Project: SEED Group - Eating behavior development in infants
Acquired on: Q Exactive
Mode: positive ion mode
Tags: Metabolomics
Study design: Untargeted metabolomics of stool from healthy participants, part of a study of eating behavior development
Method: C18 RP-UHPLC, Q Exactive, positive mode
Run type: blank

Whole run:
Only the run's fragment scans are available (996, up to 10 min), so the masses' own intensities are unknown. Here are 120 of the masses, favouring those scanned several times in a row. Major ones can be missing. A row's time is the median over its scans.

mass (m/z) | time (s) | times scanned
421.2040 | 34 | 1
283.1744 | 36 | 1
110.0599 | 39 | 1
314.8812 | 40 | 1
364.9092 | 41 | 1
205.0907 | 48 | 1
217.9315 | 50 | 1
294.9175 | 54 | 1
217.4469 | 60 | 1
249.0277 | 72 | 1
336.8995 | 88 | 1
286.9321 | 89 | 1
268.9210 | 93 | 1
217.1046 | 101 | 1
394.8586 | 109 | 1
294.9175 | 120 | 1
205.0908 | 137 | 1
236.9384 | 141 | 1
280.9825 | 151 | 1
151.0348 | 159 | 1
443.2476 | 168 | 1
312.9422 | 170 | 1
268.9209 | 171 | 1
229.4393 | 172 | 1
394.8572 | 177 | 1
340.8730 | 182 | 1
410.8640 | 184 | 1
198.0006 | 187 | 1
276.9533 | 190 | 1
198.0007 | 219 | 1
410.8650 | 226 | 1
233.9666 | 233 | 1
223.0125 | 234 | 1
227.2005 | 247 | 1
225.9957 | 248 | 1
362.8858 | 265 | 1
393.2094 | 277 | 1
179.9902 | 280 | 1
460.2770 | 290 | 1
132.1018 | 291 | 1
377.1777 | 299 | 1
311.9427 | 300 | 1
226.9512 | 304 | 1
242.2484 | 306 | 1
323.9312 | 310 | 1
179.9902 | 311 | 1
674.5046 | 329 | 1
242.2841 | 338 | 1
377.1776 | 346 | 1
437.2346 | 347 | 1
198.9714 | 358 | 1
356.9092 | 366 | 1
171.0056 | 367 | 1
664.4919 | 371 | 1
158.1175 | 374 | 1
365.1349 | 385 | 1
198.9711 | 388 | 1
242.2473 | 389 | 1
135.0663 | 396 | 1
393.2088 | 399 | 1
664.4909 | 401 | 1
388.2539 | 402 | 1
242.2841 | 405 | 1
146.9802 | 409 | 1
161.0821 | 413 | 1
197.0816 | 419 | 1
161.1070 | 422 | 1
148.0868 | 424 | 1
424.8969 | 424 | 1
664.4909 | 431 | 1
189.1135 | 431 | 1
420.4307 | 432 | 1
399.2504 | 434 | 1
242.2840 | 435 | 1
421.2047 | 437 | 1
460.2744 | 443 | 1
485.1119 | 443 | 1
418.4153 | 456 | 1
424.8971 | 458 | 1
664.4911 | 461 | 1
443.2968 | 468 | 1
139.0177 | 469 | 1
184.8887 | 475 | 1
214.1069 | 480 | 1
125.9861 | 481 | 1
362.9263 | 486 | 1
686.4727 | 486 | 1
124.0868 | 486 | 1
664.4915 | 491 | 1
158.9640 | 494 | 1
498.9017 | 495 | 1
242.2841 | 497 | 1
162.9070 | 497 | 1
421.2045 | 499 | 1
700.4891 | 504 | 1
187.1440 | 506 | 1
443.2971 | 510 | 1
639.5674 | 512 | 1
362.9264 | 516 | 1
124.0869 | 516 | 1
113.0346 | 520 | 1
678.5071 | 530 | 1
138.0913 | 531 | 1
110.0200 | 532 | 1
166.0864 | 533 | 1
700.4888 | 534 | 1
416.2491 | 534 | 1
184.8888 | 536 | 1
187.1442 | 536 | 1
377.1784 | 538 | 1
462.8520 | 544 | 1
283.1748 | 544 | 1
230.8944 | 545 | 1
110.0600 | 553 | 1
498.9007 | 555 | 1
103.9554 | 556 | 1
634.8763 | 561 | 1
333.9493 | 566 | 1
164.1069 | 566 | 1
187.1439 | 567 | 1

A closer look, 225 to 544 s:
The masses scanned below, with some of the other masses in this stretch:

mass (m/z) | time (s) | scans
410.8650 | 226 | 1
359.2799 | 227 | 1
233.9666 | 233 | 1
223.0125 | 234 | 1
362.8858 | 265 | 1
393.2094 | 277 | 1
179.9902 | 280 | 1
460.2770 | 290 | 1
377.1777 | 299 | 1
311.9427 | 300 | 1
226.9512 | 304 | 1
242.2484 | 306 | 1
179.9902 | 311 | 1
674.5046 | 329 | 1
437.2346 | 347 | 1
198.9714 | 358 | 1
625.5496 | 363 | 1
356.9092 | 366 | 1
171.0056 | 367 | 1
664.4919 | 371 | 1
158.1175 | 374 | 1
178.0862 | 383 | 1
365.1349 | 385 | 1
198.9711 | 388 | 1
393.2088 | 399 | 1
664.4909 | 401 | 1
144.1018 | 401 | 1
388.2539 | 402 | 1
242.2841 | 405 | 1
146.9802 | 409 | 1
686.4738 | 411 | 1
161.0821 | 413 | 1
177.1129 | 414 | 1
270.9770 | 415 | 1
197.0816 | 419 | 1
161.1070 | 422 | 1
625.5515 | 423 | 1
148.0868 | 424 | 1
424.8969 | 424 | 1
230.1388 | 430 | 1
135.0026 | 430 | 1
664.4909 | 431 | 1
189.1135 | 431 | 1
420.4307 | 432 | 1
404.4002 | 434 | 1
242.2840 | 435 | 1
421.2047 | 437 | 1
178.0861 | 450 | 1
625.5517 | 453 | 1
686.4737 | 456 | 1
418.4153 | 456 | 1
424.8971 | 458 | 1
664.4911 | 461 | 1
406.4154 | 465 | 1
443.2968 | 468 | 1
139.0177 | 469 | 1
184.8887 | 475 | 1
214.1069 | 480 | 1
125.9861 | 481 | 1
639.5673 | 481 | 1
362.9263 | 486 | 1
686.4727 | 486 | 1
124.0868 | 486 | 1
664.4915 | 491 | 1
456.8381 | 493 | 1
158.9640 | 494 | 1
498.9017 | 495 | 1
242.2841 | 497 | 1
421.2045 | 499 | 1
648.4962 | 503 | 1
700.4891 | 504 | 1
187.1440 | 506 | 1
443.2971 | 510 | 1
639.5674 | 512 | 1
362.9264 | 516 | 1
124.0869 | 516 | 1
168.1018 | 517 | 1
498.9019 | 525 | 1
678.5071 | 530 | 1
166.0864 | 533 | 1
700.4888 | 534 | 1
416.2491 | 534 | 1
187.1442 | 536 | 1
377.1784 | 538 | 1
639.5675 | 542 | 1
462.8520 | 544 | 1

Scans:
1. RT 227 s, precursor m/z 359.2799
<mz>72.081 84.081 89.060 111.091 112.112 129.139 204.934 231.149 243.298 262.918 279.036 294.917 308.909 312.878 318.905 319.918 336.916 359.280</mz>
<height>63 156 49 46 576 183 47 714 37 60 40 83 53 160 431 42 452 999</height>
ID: Tentative composition C21H35N4O+. (p = 0.58).
Peaks: m/z 359.280 C21H35N4O+ precursor | m/z 231.149 C14H19N2O+ | m/z 129.139 C7H17N2+ | m/z 112.112 C7H14N+ | m/z 111.091 C6H11N2+ | m/z 84.081 C5H10N+ | m/z 72.081 C4H10N+

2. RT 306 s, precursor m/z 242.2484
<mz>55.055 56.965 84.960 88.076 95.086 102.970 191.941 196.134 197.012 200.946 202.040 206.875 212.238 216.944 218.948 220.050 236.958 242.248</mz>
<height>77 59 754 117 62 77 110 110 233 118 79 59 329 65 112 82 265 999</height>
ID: Tentative composition C15H32NO+. Possibly formed in the source. Much of the strong signal is not assigned to this ion.

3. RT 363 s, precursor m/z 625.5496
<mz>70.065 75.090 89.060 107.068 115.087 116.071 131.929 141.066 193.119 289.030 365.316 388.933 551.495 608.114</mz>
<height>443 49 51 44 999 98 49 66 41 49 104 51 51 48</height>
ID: Likely formula C37H72N2O5 ([M+H]+, ion C37H73N2O5+). (p = 0.96). Class: Carboxylic acids and derivatives.
Peaks: m/z 365.316 C22H41N2O2+ | m/z 193.119 C7H17N2O4+ | m/z 141.066 C6H9N2O2+ | m/z 116.071 C5H10NO2+ | m/z 115.087 C5H11N2O+ | m/z 70.065 C4H8N+
Chance of each structure for C37H72N2O5 [M+H]+: Ornithine-containing lipid, CC(C)CCCCCCCCCCCC(=O)OC(CCCCCCCCCCCC(C)C)CC(=O)NC(CCCN)C(=O)O: 13% | 5-amino-2-(9-decanoyloxydocosanoylamino)pentanoic acid, CCCCCCCCCCCCCC(CCCCCCCC(=O)NC(CCCN)C(=O)O)OC(=O)CCCCCCCCC: 3% | CCCCCCCCCCCCCCCC(=O)OC(CCCCCCCC)CCCCCCC(=O)NC(CCCN)C(=O)O: 3% | not listed: 81%

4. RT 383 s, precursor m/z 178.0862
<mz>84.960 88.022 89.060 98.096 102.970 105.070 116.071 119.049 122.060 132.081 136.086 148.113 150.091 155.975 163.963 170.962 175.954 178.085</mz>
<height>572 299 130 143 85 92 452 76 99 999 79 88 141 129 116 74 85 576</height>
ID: Likely formula C10H11NO2 ([M+H]+, ion C10H12NO2+).

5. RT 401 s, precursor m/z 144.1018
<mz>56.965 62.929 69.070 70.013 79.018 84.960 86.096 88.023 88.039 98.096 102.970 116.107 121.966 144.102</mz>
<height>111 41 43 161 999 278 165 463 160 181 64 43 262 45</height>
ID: Tentative composition C7H14NO2+. (p = 0.78).
Peaks: m/z 144.102 C7H14NO2+ precursor | m/z 116.107 C6H14NO+ (loss of CO) | m/z 98.096 C6H12N+ (loss of CH2O2) | m/z 88.039 C3H6NO2+ (loss of C4H8) | m/z 86.096 C5H12N+ (loss of C2H2O2) | m/z 79.018 C5H3O+ | m/z 69.070 C5H9+ (loss of C2H5NO2)

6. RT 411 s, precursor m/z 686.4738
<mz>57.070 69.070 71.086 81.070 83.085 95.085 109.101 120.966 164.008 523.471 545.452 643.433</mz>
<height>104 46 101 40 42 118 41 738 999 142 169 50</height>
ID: Likely formula C35H70NO8P ([M+Na]+, ion C35H70NNaO8P+). (p = 0.96). Class: Glycerophospholipids.
Peaks: m/z 643.433 C33H65NaO8P+ (loss of C2H5N) | m/z 545.452 C33H62NaO4+ | m/z 164.008 C2H8NNaO4P+ | m/z 109.101 C8H13+ | m/z 95.085 C7H11+ | m/z 83.085 C6H11+ | m/z 81.070 C6H9+ | m/z 71.086 C5H11+ | m/z 69.070 C5H9+ | m/z 57.070 C4H9+

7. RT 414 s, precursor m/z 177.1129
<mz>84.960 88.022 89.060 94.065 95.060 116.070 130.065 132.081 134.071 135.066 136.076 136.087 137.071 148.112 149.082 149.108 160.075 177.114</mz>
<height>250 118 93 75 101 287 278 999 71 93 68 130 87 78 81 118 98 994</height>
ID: Tentative composition C9H13N4+.

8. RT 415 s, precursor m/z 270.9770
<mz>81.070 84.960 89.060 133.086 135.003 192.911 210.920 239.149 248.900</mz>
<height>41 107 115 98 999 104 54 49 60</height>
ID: Unknown.

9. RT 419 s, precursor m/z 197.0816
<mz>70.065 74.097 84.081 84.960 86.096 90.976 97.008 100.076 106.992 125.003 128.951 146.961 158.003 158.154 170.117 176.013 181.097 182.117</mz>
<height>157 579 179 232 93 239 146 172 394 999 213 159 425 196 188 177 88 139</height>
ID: No annotation.

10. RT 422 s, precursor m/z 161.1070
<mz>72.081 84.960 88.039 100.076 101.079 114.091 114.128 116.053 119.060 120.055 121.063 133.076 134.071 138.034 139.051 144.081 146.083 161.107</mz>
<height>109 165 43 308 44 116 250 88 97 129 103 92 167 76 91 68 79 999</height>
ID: Tentative composition C10H13N2+. The call may need more than this one scan.

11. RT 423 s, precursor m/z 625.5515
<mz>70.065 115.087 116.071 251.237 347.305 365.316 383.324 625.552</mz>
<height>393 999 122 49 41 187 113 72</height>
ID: Likely formula C37H72N2O5 ([M+H]+, ion C37H73N2O5+). (p = 0.99). Class: Carboxylic acids and derivatives.
Peaks: m/z 625.552 C37H73N2O5+ precursor | m/z 365.316 C22H41N2O2+ | m/z 251.237 C17H31O+ | m/z 116.071 C5H10NO2+ | m/z 115.087 C5H11N2O+ | m/z 70.065 C4H8N+
Chance of each structure for C37H72N2O5 [M+H]+: Ornithine-containing lipid, CC(C)CCCCCCCCCCCC(=O)OC(CCCCCCCCCCCC(C)C)CC(=O)NC(CCCN)C(=O)O: 19% | CCCCCCCCCCCCCCC(CC(=O)NC(CCCN)C(=O)O)OC(=O)CCCCCCCCCCCC(C)C (in silico): 5% | not listed: 76%

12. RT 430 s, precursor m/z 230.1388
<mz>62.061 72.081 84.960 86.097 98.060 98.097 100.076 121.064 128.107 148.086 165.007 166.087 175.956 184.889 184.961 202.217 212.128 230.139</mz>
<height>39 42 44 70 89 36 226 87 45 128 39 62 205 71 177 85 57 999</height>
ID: Tentative composition C11H20NO4+. A better scan would help confirm this. (p = 0.81).
Peaks: m/z 230.139 C11H20NO4+ precursor | m/z 212.128 C11H18NO3+ (loss of H2O) | m/z 166.087 C9H12NO2+ | m/z 128.107 C7H14NO+ | m/z 121.064 C8H9O+ | m/z 100.076 C5H10NO+ | m/z 98.097 C6H12N+ | m/z 98.060 C5H8NO+ | m/z 86.097 C5H12N+ | m/z 72.081 C4H10N+ | m/z 62.061 C2H8NO+

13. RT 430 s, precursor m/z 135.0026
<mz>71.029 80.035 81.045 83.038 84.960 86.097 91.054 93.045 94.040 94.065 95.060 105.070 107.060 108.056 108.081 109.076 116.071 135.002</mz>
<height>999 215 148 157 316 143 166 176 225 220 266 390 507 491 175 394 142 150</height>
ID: No confident match or formula.

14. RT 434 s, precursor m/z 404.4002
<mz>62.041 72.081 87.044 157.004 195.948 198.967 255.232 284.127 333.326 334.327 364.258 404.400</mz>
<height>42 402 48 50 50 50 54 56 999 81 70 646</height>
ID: Low-mass fragments fit 72.081 C4H10N+. Candidate ion formulas, none certain: C26H50N3+ 0.29.

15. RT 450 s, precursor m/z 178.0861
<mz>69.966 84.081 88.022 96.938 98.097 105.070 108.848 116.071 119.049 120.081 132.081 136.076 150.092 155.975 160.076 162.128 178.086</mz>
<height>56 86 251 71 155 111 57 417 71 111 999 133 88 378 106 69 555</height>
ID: Likely formula C10H11NO2 ([M+H]+, ion C10H12NO2+). (p = 0.72).
Peaks: m/z 178.086 C10H12NO2+ precursor | m/z 160.076 C10H10NO+ (loss of H2O) | m/z 150.092 C9H12NO+ (loss of CO) | m/z 136.076 C8H10NO+ (loss of C2H2O) | m/z 132.081 C9H10N+ (loss of CH2O2) | m/z 120.081 C8H10N+ (loss of C2H2O2) | m/z 119.049 C8H7O+ (loss of C2H5NO) | m/z 105.070 C8H9+ (loss of C2H3NO2)

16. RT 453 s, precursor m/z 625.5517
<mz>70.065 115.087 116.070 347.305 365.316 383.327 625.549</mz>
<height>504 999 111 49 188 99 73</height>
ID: Likely formula C37H72N2O5 ([M+H]+, ion C37H73N2O5+). (p = 1.00). Class: Carboxylic acids and derivatives.
Peaks: m/z 625.549 C37H73N2O5+ precursor | m/z 383.327 C22H43N2O3+ | m/z 365.316 C22H41N2O2+ | m/z 116.070 C5H10NO2+ | m/z 115.087 C5H11N2O+ | m/z 70.065 C4H8N+
Chance of each structure for C37H72N2O5 [M+H]+: Ornithine-containing lipid, CC(C)CCCCCCCCCCCC(=O)OC(CCCCCCCCCCCC(C)C)CC(=O)NC(CCCN)C(=O)O: 19% | CCCCCCCCCCCCCCC(CC(=O)NC(CCCN)C(=O)O)OC(=O)CCCCCCCCCCCC(C)C (in silico): 5% | not listed: 76%

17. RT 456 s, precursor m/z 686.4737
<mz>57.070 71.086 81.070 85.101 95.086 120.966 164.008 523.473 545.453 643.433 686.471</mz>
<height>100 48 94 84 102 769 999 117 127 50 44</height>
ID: Likely formula C35H70NO8P ([M+Na]+, ion C35H70NNaO8P+). (p = 0.95). Class: Glycerophospholipids.
Peaks: m/z 686.471 C35H70NNaO8P+ precursor | m/z 643.433 C33H65NaO8P+ (loss of C2H5N) | m/z 545.453 C33H62NaO4+ | m/z 523.473 C33H63O4+ | m/z 164.008 C2H8NNaO4P+ | m/z 95.086 C7H11+ | m/z 85.101 C6H13+ | m/z 81.070 C6H9+ | m/z 71.086 C5H11+ | m/z 57.070 C4H9+

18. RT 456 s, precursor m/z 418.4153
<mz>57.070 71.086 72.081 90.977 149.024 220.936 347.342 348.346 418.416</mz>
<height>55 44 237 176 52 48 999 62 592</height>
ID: Tentative composition C27H52N3+. (p = 0.84).
Peaks: m/z 418.416 C27H52N3+ precursor | m/z 347.342 C23H43N2+ (loss of C4H9N) | m/z 72.081 C4H10N+ | m/z 71.086 C5H11+ | m/z 57.070 C4H9+

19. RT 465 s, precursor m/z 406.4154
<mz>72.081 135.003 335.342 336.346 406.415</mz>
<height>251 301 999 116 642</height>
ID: Composition C26H52N3+; not identified further. (p = 0.96).
Peaks: m/z 406.415 C26H52N3+ precursor | m/z 335.342 C22H43N2+ (loss of C4H9N) | m/z 72.081 C4H10N+

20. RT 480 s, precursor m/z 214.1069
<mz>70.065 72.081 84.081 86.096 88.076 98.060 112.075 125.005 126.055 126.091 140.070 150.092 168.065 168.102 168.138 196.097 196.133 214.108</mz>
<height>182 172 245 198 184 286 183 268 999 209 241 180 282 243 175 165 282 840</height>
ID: Likely formula C10H15NO4 ([M+H]+, ion C10H16NO4+). (p = 0.78).
Peaks: m/z 214.108 C10H16NO4+ precursor | m/z 196.097 C10H14NO3+ (loss of H2O) | m/z 168.102 C9H14NO2+ (loss of CH2O2) | m/z 168.065 C8H10NO3+ (loss of C2H6O) | m/z 150.092 C9H12NO+ (loss of CH2O2 + H2O) | m/z 140.070 C7H10NO2+ (loss of C3H6O2) | m/z 126.091 C7H12NO+ (loss of C3H4O3) | m/z 126.055 C6H8NO2+ (loss of C4H8O2) | m/z 112.075 C6H10NO+ | m/z 98.060 C5H8NO+ | m/z 88.076 C4H10NO+ | m/z 86.096 C5H12N+ | m/z 84.081 C5H10N+ | m/z 72.081 C4H10N+ | m/z 70.065 C4H8N+

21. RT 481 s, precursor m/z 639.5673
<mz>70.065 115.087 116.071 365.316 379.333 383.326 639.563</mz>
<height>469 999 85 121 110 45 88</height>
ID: [M+H]+ of C38H74N2O5; a weak lead is 5-amino-2-(7-henicosanoyloxydodecanoylamino)pentanoic acid, CCCCCCCCCCCCCCCCCCCCC(=O)OC(CCCCC)CCCCCC(=O)NC(CCCN)C(=O)O or something close to it. (p = 0.52). Class: Carboxylic acids and derivatives.
Peaks: m/z 639.563 C38H75N2O5+ precursor | m/z 383.326 C22H43N2O3+ | m/z 379.333 C23H43N2O2+ | m/z 365.316 C22H41N2O2+ | m/z 116.071 C5H10NO2+ | m/z 115.087 C5H11N2O+ | m/z 70.065 C4H8N+

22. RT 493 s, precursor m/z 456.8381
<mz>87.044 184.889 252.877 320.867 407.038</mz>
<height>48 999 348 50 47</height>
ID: Likely inorganic or metal-containing ion. (p = 0.80)

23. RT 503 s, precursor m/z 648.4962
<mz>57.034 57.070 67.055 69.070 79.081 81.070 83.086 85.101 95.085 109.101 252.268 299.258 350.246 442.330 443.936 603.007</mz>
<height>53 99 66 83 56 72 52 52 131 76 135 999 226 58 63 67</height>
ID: Likely formula C35H70NO7P ([M+H]+, ion C35H71NO7P+). (p = 0.96). Class: Glycerophospholipids.
Peaks: m/z 442.330 C21H49NO6P+ | m/z 350.246 C17H37NO4P+ | m/z 299.258 C18H35O3+ | m/z 252.268 C17H34N+ | m/z 109.101 C8H13+ | m/z 95.085 C7H11+ | m/z 85.101 C6H13+ | m/z 83.086 C6H11+ | m/z 81.070 C6H9+ | m/z 69.070 C5H9+ | m/z 67.055 C5H7+ | m/z 57.070 C4H9+ | m/z 57.034 C3H5O+

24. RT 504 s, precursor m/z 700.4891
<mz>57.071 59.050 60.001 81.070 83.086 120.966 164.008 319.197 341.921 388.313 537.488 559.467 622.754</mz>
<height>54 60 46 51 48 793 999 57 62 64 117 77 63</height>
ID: Likely formula C36H72NO8P ([M+Na]+, ion C36H72NNaO8P+). (p = 0.95). Class: Glycerophospholipids.
Peaks: m/z 559.467 C34H64NaO4+ | m/z 164.008 C2H8NNaO4P+ | m/z 83.086 C6H11+ | m/z 81.070 C6H9+ | m/z 59.050 C3H7O+ | m/z 57.071 C4H9+

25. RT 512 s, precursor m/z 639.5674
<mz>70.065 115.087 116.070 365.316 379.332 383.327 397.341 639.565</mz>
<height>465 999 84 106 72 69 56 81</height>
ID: Likely formula C38H74N2O5 ([M+H]+, ion C38H75N2O5+). (p = 0.96). Class: Carboxylic acids and derivatives.
Peaks: m/z 639.565 C38H75N2O5+ precursor | m/z 397.341 C23H45N2O3+ | m/z 383.327 C22H43N2O3+ | m/z 379.332 C23H43N2O2+ | m/z 365.316 C22H41N2O2+ | m/z 116.070 C5H10NO2+ | m/z 115.087 C5H11N2O+ | m/z 70.065 C4H8N+
Chance of each structure for C38H74N2O5 [M+H]+: CCCCCCCCCCCCCCCCC(=O)OC(CCCCCCCCCCCCC)CC(=O)NC(CCCN)C(=O)O (in silico): 8% | CCCCCCCCCCCCCCCCC(=O)OC(CCCCCCCC)CCCCCCC(=O)NC(CCCN)C(=O)O: 3% | CC(C)CCCCCCCCCCCCCC(=O)OC(CCCCCCCCCCC(C)C)CC(=O)NC(CCCN)C(=O)O (in silico): 3% | not listed: 86%

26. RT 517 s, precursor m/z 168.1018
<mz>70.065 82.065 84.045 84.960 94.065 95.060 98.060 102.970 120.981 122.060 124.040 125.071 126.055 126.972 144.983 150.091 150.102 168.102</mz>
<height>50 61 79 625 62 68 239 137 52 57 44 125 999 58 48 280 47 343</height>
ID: Composition C9H14NO2+; not identified further. (p = 0.99).
Peaks: m/z 168.102 C9H14NO2+ precursor | m/z 150.091 C9H12NO+ (loss of H2O) | m/z 126.055 C6H8NO2+ (loss of C3H6) | m/z 124.040 C6H6NO2+ (loss of C3H8) | m/z 122.060 C7H8NO+ (loss of C2H6O) | m/z 98.060 C5H8NO+ (loss of C4H6O) | m/z 94.065 C6H8N+ (loss of C3H6O2) | m/z 84.045 C4H6NO+ (loss of C5H8O) | m/z 82.065 C5H8N+ (loss of C4H6O2) | m/z 70.065 C4H8N+ (loss of C5H6O2)

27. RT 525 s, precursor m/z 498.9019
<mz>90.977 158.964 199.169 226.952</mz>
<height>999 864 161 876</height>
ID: Likely salt cluster ion. (p = 0.96)

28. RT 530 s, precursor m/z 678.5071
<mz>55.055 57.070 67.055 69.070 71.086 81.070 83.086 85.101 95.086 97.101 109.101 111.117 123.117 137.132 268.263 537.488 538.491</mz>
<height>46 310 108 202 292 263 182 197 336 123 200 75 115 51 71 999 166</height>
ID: Level 3: PE 31:0 | C36H72NO8P | [M+H]+. Sum composition; the individual chains are not resolved.
Peaks: m/z 537.488 C34H65O4+ | m/z 268.263 C17H34NO+ | m/z 137.132 C10H17+ | m/z 123.117 C9H15+ | m/z 111.117 C8H15+ | m/z 109.101 C8H13+ | m/z 97.101 C7H13+ | m/z 95.086 C7H11+ | m/z 85.101 C6H13+ | m/z 83.086 C6H11+ | m/z 81.070 C6H9+ | m/z 71.086 C5H11+ | m/z 69.070 C5H9+ | m/z 67.055 C5H7+ | m/z 57.070 C4H9+ | m/z 55.055 C4H7+

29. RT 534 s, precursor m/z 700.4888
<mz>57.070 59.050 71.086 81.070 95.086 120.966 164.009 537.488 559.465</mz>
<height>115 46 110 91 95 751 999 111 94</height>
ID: Elutes with scan 28, and together they fit one molecule, C36H72NO8P, as [M+H]+ there and [M+Na]+ here. That would make the ion C36H72NNaO8P+.
Peaks: m/z 164.009 C2H8NNaO4P+ | m/z 95.086 C7H11+ | m/z 81.070 C6H9+ | m/z 71.086 C5H11+ | m/z 59.050 C3H7O+ | m/z 57.070 C4H9+

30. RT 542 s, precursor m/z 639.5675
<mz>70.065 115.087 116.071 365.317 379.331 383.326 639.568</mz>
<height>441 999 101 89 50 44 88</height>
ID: Likely formula C38H74N2O5 ([M+H]+, ion C38H75N2O5+). (p = 0.96). Class: Carboxylic acids and derivatives.
Peaks: m/z 639.568 C38H75N2O5+ precursor | m/z 383.326 C22H43N2O3+ | m/z 379.331 C23H43N2O2+ | m/z 365.317 C22H41N2O2+ | m/z 116.071 C5H10NO2+ | m/z 115.087 C5H11N2O+ | m/z 70.065 C4H8N+
Chance of each structure for C38H74N2O5 [M+H]+: CCCCCCCCCCCCCCCCC(=O)OC(CCCCCCCCCCCCC)CC(=O)NC(CCCN)C(=O)O (in silico): 8% | CCCCCCCCCCCCCCCCC(=O)OC(CCCCCCCC)CCCCCCC(=O)NC(CCCN)C(=O)O: 3% | CC(C)CCCCCCCCCCCCCC(=O)OC(CCCCCCCCCCC(C)C)CC(=O)NC(CCCN)C(=O)O (in silico): 3% | not listed: 86%

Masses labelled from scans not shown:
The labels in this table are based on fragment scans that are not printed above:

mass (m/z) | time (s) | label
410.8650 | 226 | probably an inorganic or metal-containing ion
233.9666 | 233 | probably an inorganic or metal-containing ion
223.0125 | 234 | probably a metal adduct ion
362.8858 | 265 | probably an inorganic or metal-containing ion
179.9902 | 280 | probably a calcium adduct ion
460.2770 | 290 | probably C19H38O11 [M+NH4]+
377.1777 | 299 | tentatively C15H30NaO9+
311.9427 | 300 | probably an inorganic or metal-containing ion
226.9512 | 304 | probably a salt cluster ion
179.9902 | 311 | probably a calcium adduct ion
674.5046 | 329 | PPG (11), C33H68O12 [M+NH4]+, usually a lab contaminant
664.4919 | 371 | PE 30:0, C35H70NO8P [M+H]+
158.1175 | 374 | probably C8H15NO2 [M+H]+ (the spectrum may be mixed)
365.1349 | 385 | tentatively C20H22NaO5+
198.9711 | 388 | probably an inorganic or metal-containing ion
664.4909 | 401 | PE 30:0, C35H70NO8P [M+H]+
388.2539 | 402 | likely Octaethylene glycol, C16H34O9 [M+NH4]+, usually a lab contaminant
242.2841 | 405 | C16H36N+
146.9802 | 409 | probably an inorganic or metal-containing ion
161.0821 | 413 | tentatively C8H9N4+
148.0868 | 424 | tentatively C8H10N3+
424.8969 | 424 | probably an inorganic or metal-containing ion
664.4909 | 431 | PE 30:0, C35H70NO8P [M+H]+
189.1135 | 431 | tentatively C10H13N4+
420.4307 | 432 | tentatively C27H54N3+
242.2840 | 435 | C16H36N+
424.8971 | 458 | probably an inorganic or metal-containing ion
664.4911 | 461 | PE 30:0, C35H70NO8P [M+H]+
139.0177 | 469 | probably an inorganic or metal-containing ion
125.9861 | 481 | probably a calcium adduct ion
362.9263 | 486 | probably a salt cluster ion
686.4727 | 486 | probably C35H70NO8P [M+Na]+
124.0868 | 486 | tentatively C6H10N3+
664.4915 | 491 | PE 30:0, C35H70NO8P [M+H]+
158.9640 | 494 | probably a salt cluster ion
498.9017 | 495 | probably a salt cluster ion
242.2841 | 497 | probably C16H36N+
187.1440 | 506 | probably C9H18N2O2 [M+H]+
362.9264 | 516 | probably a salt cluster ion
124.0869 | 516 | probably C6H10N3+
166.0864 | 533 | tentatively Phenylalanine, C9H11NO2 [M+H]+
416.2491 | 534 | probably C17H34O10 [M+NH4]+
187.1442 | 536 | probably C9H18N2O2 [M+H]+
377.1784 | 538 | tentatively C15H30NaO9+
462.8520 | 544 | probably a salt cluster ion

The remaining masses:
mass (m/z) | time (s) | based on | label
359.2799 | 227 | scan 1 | tentatively C21H35N4O+
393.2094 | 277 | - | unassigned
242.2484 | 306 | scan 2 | tentatively C15H32NO+ (the spectrum may be mixed)
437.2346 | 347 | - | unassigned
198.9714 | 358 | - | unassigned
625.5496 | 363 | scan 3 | probably C37H72N2O5 [M+H]+
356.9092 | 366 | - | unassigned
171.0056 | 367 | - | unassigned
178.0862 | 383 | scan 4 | probably C10H11NO2 [M+H]+
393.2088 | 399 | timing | probably [M+Na]+ of the molecule that gives 388.2539 (likely Octaethylene glycol), usually a lab contaminant
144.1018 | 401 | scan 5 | tentatively C7H14NO2+
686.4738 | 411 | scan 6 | probably C35H70NO8P [M+Na]+
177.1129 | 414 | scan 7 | tentatively C9H13N4+
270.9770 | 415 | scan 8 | unassigned
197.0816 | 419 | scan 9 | unassigned
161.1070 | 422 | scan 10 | tentatively C10H13N2+
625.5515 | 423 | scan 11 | probably C37H72N2O5 [M+H]+
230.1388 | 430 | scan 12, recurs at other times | tentatively C11H20NO4+ (perhaps background, or a peak's tail)
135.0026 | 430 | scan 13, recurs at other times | unassigned (perhaps background, or a peak's tail)
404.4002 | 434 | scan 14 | unassigned
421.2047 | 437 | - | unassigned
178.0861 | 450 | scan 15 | probably C10H11NO2 [M+H]+
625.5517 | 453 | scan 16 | probably C37H72N2O5 [M+H]+
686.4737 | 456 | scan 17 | probably C35H70NO8P [M+Na]+
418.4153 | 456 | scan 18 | tentatively C27H52N3+
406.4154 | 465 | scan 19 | C26H52N3+
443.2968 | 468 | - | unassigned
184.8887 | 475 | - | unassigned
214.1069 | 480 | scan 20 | probably C10H15NO4 [M+H]+
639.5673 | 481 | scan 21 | tentatively 5-amino-2-(7-henicosanoyloxydodecanoylamino)pentanoic acid or an isomer, C38H74N2O5 [M+H]+
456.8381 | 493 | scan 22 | probably an inorganic or metal-containing ion
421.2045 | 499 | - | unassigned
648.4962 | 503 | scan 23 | probably C35H70NO7P [M+H]+
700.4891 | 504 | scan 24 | probably C36H72NO8P [M+Na]+
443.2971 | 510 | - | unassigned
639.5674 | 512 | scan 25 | probably C38H74N2O5 [M+H]+
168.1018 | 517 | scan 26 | C9H14NO2+
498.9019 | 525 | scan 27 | probably a salt cluster ion
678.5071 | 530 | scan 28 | PE 31:0, C36H72NO8P [M+H]+
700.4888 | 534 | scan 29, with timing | probably [M+Na]+ of the molecule that gives 678.5071 (PE 31:0)
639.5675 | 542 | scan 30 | probably C38H74N2O5 [M+H]+

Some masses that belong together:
- At 402 s, 2 masses probably come from one molecule, likely Octaethylene glycol (C16H34O9), usually a lab contaminant: 388.2539 [M+NH4]+ and 393.2088 [M+Na]+.
- At 530 s, 2 masses probably come from one molecule, PE 31:0 (C36H72NO8P): 678.5071 [M+H]+ and 700.4888 [M+Na]+.